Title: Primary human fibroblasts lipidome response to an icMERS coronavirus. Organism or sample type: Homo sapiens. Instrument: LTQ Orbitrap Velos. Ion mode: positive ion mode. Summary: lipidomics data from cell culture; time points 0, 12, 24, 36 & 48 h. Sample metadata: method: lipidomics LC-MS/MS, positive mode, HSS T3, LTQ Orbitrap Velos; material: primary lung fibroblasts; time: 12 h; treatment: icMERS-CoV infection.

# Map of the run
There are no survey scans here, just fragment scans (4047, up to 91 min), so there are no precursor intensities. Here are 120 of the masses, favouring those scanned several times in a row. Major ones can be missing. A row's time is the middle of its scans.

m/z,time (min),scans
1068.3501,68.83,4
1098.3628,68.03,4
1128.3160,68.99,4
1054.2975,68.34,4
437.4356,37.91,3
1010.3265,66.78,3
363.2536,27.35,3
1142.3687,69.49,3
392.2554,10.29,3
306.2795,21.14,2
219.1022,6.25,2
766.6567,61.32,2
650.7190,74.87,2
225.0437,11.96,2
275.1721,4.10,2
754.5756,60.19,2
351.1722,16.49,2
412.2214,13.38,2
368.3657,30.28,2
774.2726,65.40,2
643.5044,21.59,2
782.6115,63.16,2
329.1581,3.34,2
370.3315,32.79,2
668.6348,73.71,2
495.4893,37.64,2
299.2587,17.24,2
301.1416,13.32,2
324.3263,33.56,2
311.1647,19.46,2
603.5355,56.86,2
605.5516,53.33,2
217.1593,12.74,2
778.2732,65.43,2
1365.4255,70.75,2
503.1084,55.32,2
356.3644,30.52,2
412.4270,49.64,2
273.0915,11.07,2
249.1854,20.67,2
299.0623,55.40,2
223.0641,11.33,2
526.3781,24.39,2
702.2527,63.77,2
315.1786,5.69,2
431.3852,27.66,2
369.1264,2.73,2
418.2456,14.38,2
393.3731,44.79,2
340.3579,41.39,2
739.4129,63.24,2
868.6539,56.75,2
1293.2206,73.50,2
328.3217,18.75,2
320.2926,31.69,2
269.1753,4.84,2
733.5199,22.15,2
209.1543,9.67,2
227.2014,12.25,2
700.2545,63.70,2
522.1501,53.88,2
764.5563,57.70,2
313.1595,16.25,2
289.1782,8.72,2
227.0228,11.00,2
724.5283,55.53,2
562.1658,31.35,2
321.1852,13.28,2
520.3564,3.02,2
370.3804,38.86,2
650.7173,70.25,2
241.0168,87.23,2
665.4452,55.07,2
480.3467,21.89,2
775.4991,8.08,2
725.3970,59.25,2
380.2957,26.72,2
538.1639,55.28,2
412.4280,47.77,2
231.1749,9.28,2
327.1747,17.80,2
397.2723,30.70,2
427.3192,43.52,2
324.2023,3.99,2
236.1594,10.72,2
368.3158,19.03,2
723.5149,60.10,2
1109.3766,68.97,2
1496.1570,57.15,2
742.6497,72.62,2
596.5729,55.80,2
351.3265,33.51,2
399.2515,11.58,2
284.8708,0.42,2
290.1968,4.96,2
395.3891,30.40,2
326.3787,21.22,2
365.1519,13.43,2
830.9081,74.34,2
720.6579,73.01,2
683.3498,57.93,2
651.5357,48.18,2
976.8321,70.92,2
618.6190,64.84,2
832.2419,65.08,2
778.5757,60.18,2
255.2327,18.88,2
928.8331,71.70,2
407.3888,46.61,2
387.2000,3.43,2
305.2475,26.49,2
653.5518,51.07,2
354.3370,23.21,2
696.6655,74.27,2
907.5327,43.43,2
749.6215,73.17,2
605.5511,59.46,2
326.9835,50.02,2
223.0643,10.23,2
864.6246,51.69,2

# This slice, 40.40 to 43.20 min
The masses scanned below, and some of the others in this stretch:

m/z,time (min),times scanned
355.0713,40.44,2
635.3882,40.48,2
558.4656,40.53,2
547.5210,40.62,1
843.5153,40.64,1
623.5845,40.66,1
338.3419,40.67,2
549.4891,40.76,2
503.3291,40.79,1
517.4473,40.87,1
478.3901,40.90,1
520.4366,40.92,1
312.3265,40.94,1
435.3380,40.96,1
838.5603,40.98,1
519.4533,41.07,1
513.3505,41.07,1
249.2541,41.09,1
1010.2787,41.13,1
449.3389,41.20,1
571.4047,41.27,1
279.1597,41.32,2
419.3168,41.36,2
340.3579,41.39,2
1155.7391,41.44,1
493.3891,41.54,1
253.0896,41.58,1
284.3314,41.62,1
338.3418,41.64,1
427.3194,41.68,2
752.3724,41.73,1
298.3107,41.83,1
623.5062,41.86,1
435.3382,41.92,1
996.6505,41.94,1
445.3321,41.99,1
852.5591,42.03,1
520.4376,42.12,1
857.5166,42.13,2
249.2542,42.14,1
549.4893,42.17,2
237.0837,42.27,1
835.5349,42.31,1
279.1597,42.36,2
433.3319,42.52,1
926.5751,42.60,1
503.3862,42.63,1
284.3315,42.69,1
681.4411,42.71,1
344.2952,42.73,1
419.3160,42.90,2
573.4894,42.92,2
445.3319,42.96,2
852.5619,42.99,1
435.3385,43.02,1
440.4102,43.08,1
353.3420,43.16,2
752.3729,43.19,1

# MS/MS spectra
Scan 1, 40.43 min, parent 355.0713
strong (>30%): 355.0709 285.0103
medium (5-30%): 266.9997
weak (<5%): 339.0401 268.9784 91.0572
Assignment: Reads as siloxane background ion.

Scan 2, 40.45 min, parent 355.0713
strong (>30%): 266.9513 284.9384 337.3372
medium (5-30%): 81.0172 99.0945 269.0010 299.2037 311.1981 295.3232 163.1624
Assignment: Reads as siloxane background ion. A better scan would help confirm this.

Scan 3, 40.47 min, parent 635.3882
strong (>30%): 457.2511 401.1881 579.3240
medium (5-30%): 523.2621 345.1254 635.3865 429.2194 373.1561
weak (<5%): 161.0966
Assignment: Losses from the precursor: C4H8 to 579.3240. Candidate ion formulas, none certain: C39H56O5P+, score 0.16.

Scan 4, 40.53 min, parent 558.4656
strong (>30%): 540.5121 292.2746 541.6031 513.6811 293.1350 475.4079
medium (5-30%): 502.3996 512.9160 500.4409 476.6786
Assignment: Composition C34H60N3O3+; not identified further. A better scan would help confirm this.

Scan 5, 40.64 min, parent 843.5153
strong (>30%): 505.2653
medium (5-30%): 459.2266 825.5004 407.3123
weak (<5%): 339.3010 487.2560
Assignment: Ion formula probably C46H77NaO10P+. A better scan would help confirm this.

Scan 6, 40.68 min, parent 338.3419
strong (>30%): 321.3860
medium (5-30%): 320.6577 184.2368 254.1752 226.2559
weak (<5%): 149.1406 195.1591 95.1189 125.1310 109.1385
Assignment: Composition C22H44NO+; not identified further. A better scan would help confirm this. Some main peaks are unassigned, so the spectrum may be mixed.

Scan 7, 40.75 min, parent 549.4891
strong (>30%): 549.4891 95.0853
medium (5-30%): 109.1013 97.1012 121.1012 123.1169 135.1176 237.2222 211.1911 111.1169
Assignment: C35H65O4+; most likely C35H66O5 as [M+H-H2O]+. No structure assigned.
Annotated peaks:
- m/z 95.0853 C7H11+
- m/z 97.1012 C7H13+
- m/z 109.1013 C8H13+
- m/z 111.1169 C8H15+
- m/z 121.1012 C9H13+
- m/z 123.1169 C9H15+
- m/z 135.1176 C10H15+
- m/z 237.2222 C16H29O+
- m/z 549.4891 C35H65O4+ (precursor)

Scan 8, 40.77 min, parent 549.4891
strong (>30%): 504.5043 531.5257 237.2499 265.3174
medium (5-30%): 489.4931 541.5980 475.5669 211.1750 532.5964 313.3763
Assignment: Composition C35H65O4+; not identified further. A better scan would help confirm this. Some main peaks are unassigned, so the spectrum may be mixed.

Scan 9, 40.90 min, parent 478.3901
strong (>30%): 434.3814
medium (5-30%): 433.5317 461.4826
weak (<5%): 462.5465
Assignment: Ion formula probably C29H52NO4+. Some main peaks are unassigned, so the spectrum may be mixed.

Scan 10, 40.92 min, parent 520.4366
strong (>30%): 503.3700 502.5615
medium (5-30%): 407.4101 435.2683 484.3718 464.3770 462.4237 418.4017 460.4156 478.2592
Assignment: Ion formula probably C32H58NO4+. A better scan would help confirm this. Some main peaks are unassigned, so the spectrum may be mixed.

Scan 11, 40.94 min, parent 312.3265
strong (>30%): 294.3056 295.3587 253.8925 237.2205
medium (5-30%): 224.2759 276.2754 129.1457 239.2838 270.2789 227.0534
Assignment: Ion formula probably C20H42NO+. Some main peaks are unassigned, so the spectrum may be mixed.

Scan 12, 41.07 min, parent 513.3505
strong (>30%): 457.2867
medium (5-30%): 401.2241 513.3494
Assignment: Ion formula probably C32H50O3P+.
Chance of each structure for C32H49O3P [M+H]+:
- CC(C)COp1oc2c(C(C)(C)C)cc(C(C)(C)C)cc2c2cc(C(C)(C)C)cc(C(C)(C)C)c2o1 (12%)
- CCCCOp1oc2c(C(C)(C)C)cc(C(C)(C)C)cc2c2cc(C(C)(C)C)cc(C(C)(C)C)c2o1 (in silico) (8%)
- CC(C)COp1oc2c(CC(C)C)cc(CC(C)C)cc2c2cc(CC(C)C)cc(CC(C)C)c2o1 (4%)
- none of these (76%)
Annotated peaks:
- m/z 401.2241 C24H34O3P+
- m/z 457.2867 C28H42O3P+ (C4H8 lost)
- m/z 513.3494 C32H50O3P+ (precursor)

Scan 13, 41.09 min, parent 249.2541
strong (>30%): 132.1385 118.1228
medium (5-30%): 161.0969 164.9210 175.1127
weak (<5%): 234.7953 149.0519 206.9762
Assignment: Small ions: 132.1385 C7H18NO+, 118.1228 C6H16NO+.

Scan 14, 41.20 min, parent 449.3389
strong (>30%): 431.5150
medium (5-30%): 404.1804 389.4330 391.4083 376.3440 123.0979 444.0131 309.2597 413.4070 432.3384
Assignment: Ion formula probably C26H45N2O4+. A better scan would help confirm this. Some main peaks are unassigned, so the spectrum may be mixed.

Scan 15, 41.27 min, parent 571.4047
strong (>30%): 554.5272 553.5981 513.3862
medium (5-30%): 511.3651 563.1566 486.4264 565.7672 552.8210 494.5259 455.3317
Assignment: Ion formula probably C35H56ClN2O2+. A better scan would help confirm this. Some main peaks are unassigned, so the spectrum may be mixed.

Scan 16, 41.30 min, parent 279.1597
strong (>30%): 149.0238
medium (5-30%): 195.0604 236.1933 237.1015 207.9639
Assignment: C16H23O4+; most likely C16H22O4 as [M+H]+. No structure assigned. Likely class: Benzene and substituted derivatives.
Chance of each structure for C16H22O4 [M+H]+:
- Dibutyl phthalate, CCCCOC(=O)c1ccccc1C(=O)OCCCC (30%)
- Diisobutyl phthalate, CC(C)COC(=O)c1ccccc1C(=O)OCC(C)C (6%)
- Octyl hydrogen phthalate, CCCCCCCCOC(=O)c1ccccc1C(=O)O (5%)
- none of these (59%)
Annotated peaks:
- m/z 149.0238 C8H5O3+

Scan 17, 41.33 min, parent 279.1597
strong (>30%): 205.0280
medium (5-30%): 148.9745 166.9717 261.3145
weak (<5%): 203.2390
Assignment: Composition C16H23O4+; not identified further. A better scan would help confirm this. Some main peaks are unassigned, so the spectrum may be mixed.

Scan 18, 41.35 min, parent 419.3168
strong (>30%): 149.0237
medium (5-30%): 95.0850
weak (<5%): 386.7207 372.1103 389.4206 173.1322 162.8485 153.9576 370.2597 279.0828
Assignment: C26H43O4+; most likely C26H42O4 as [M+H]+. No structure assigned. Likely class: Benzene and substituted derivatives.
Chance of each structure for C26H42O4 [M+H]+:
- Diisononyl phthalate, CC(C)CCCCCCOC(=O)c1ccccc1C(=O)OCCCCCCC(C)C (13%)
- Octyl decyl phthalate, CCCCCCCCCCOC(=O)c1ccccc1C(=O)OCCCCCCCC (6%)
- 1-O-dodecyl 2-O-(4-methylpentyl) benzene-1,2-dicarboxylate, CCCCCCCCCCCCOC(=O)c1ccccc1C(=O)OCCCC(C)C (4%)
- Dinonyl phthalate, CCCCCCCCCOC(=O)c1ccccc1C(=O)OCCCCCCCCC (3%)
- Di(2-nonyl) phthalate, CCCCCCCC(C)OC(=O)c1ccccc1C(=O)OC(C)CCCCCCC (3%)
- none of these (71%)
Annotated peaks:
- m/z 95.0850 C7H11+
- m/z 149.0237 C8H5O3+

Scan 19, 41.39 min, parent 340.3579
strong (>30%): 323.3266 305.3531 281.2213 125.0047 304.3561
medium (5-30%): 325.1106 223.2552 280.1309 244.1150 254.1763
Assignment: Ion formula probably C22H46NO+. Some main peaks are unassigned, so the spectrum may be mixed.

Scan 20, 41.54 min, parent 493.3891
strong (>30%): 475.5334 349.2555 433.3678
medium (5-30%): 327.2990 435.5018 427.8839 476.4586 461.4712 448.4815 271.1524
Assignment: Ion formula probably C30H53O5+. Some main peaks are unassigned, so the spectrum may be mixed.

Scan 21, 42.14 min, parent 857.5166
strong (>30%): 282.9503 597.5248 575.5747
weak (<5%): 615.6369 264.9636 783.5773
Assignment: Composition C43H79NaO13P+; not identified further. A better scan would help confirm this.

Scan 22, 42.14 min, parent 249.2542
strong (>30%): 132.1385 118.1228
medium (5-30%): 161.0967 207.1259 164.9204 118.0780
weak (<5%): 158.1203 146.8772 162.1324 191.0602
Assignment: Small ions: 132.1385 C7H18NO+, 118.1228 C6H16NO+.

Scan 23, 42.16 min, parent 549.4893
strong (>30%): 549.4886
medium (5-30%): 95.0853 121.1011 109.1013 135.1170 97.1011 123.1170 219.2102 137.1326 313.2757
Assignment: C35H65O4+; most likely C35H66O5 as [M+H-H2O]+. No structure assigned.
Annotated peaks:
- m/z 95.0853 C7H11+
- m/z 97.1011 C7H13+
- m/z 109.1013 C8H13+
- m/z 121.1011 C9H13+
- m/z 123.1170 C9H15+
- m/z 135.1170 C10H15+
- m/z 137.1326 C10H17+
- m/z 219.2102 C16H27+
- m/z 549.4886 C35H65O4+ (precursor)

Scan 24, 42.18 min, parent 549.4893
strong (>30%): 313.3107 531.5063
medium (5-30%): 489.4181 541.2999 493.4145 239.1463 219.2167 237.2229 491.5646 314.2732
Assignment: Ion formula probably C35H65O4+.

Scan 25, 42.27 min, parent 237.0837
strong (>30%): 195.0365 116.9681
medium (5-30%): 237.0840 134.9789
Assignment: Reads as inorganic or metal-containing ion.

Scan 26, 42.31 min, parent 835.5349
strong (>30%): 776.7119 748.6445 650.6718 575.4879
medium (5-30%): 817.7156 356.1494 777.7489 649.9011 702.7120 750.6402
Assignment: Ion formula probably C48H76NaO10+. Some main peaks are unassigned, so the spectrum may be mixed.

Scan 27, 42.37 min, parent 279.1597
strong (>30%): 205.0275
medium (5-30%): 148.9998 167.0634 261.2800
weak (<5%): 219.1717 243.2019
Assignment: Composition C16H23O4+; not identified further. A better scan would help confirm this. Some main peaks are unassigned, so the spectrum may be mixed.

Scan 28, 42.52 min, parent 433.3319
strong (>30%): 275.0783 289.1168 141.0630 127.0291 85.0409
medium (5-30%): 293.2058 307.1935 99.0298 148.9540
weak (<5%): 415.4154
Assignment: Ion formula probably C27H45O4+. A better scan would help confirm this. Some main peaks are unassigned, so the spectrum may be mixed.

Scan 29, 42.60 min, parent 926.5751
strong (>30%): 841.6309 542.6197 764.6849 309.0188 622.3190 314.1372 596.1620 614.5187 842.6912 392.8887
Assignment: Ion formula probably C49H85NO13P+. Another ion of the same compound would help confirm this. Some main peaks are unassigned, so the spectrum may be mixed.

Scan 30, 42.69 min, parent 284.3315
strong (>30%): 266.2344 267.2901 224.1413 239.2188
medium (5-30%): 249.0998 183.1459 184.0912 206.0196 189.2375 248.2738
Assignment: Ion formula probably C19H42N+. Some main peaks are unassigned, so the spectrum may be mixed.

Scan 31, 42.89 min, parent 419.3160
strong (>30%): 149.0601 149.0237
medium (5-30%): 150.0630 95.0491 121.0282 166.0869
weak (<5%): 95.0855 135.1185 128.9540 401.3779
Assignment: C26H43O4+; most likely C26H42O4 as [M+H]+. No structure assigned.
Annotated peaks:
- m/z 95.0491 C6H7O+
- m/z 121.0282 C7H5O2+
- m/z 149.0237 C8H5O3+
- m/z 149.0601 C9H9O2+

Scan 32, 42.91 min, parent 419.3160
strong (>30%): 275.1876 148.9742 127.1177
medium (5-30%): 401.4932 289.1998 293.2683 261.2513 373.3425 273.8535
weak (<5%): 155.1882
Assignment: Composition C26H43O4+; not identified further. A better scan would help confirm this. Some main peaks are unassigned, so the spectrum may be mixed.

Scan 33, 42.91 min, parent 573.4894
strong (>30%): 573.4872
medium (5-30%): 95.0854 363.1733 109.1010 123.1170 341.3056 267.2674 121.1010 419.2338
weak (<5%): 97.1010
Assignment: Ion formula probably C37H65O4+.
Annotated peaks:
- m/z 95.0854 C7H11+
- m/z 97.1010 C7H13+
- m/z 109.1010 C8H13+
- m/z 121.1010 C9H13+
- m/z 123.1170 C9H15+
- m/z 267.2674 C18H35O+
- m/z 341.3056 C21H41O3+
- m/z 573.4872 C37H65O4+ (precursor)

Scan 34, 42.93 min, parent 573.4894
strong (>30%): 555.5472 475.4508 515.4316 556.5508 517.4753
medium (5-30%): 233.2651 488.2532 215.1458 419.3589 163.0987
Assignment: Ion formula probably C37H65O4+. A better scan would help confirm this. Some main peaks are unassigned, so the spectrum may be mixed.

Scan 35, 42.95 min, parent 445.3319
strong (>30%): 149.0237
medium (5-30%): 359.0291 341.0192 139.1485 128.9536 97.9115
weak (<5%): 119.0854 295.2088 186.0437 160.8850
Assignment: C28H45O4+; most likely C28H44O4 as [M+H]+. No structure assigned.
Chance of each structure for C28H44O4 [M+H]+:
- CCCCCCC=CCCOC(=O)c1ccccc1C(=O)OCCCCCCCCCC (in silico) (11%)
- none of these (89%)
Annotated peaks:
- m/z 119.0854 C9H11+
- m/z 139.1485 C10H19+
- m/z 149.0237 C8H5O3+

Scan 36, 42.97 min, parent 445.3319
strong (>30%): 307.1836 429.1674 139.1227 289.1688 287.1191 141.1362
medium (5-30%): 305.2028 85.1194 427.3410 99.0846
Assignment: Ion formula probably C28H45O4+. A better scan would help confirm this. Some main peaks are unassigned, so the spectrum may be mixed.

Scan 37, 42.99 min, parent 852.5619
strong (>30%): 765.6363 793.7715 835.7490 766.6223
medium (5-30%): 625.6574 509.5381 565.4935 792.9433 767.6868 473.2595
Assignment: Ion formula probably C43H83NO13P+. Another ion of the same compound would help confirm this. Some main peaks are unassigned, so the spectrum may be mixed.

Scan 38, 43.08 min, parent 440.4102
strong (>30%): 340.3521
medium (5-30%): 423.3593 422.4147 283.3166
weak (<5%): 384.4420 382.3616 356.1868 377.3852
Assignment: Ion formula probably C27H54NO3+. A better scan would help confirm this. Some main peaks are unassigned, so the spectrum may be mixed.

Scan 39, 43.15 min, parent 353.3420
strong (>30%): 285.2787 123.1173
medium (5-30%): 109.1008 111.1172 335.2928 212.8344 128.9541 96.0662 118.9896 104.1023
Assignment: C23H45O2+; most likely C23H44O2 as [M+H]+. No structure assigned.
Annotated peaks:
- m/z 109.1008 C8H13+
- m/z 111.1172 C8H15+
- m/z 123.1173 C9H15+
- m/z 285.2787 C18H37O2+ (C5H8 lost)

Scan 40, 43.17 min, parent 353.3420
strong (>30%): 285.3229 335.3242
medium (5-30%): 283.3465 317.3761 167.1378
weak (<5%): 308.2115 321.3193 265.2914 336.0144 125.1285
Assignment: Ion formula probably C23H45O2+. A better scan would help confirm this. Some main peaks are unassigned, so the spectrum may be mixed.

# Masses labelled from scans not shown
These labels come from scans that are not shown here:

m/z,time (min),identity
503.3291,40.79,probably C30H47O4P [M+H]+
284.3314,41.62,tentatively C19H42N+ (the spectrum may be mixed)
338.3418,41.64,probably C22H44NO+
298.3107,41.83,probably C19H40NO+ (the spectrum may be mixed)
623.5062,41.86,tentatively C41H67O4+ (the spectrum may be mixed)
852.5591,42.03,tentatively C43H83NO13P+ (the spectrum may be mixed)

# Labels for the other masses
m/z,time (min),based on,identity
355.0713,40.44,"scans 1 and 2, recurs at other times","probably a siloxane background ion (perhaps background, or a peak's tail)"
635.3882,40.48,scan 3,unknown
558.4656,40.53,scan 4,probably C34H60N3O3+
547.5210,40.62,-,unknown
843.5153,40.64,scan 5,tentatively C46H77NaO10P+
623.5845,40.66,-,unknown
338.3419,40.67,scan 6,probably C22H44NO+ (the spectrum may be mixed)
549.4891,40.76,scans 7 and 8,probably C35H66O5 [M+H-H2O]+
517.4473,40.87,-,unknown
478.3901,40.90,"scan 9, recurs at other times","tentatively C29H52NO4+ (the spectrum may be mixed) (perhaps background, or a peak's tail)"
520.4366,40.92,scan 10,tentatively C32H58NO4+ (the spectrum may be mixed)
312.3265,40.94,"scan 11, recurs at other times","tentatively C20H42NO+ (the spectrum may be mixed) (perhaps background, or a peak's tail)"
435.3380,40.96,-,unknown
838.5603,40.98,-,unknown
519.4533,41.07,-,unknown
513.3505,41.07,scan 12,tentatively C32H50O3P+
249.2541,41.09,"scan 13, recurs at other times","unknown (perhaps background, or a peak's tail)"
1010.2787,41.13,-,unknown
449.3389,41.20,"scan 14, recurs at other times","tentatively C26H45N2O4+ (the spectrum may be mixed) (perhaps background, or a peak's tail)"
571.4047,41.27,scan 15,tentatively C35H56ClN2O2+ (the spectrum may be mixed)
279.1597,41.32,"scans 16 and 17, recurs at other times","probably C16H22O4 [M+H]+ (perhaps background, or a peak's tail)"
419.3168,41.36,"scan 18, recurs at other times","probably C26H42O4 [M+H]+ (perhaps background, or a peak's tail)"
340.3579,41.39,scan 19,tentatively C22H46NO+ (the spectrum may be mixed)
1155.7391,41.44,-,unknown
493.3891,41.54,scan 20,tentatively C30H53O5+ (the spectrum may be mixed)
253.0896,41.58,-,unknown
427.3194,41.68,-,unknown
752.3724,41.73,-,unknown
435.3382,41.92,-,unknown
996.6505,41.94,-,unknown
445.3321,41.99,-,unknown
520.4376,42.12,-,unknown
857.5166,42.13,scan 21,probably C43H79NaO13P+
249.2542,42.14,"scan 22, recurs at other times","unknown (perhaps background, or a peak's tail)"
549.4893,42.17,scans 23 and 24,probably C35H66O5 [M+H-H2O]+
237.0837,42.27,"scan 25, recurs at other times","probably an inorganic or metal-containing ion (perhaps background, or a peak's tail)"
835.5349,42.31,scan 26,tentatively C48H76NaO10+ (the spectrum may be mixed)
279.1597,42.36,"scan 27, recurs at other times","probably C16H23O4+ (the spectrum may be mixed) (perhaps background, or a peak's tail)"
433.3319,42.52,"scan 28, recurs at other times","tentatively C27H45O4+ (the spectrum may be mixed) (perhaps background, or a peak's tail)"
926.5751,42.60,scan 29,tentatively C49H85NO13P+ (the spectrum may be mixed)
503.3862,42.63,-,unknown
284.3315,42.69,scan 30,tentatively C19H42N+ (the spectrum may be mixed)
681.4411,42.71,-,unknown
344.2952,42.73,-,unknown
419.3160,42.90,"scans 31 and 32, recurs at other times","probably C26H42O4 [M+H]+ (perhaps background, or a peak's tail)"
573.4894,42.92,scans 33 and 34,tentatively C37H65O4+
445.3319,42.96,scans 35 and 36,probably C28H44O4 [M+H]+
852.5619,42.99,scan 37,tentatively C43H83NO13P+ (the spectrum may be mixed)
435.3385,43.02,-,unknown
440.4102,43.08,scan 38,tentatively C27H54NO3+ (the spectrum may be mixed)
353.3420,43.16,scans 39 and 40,probably C23H44O2 [M+H]+
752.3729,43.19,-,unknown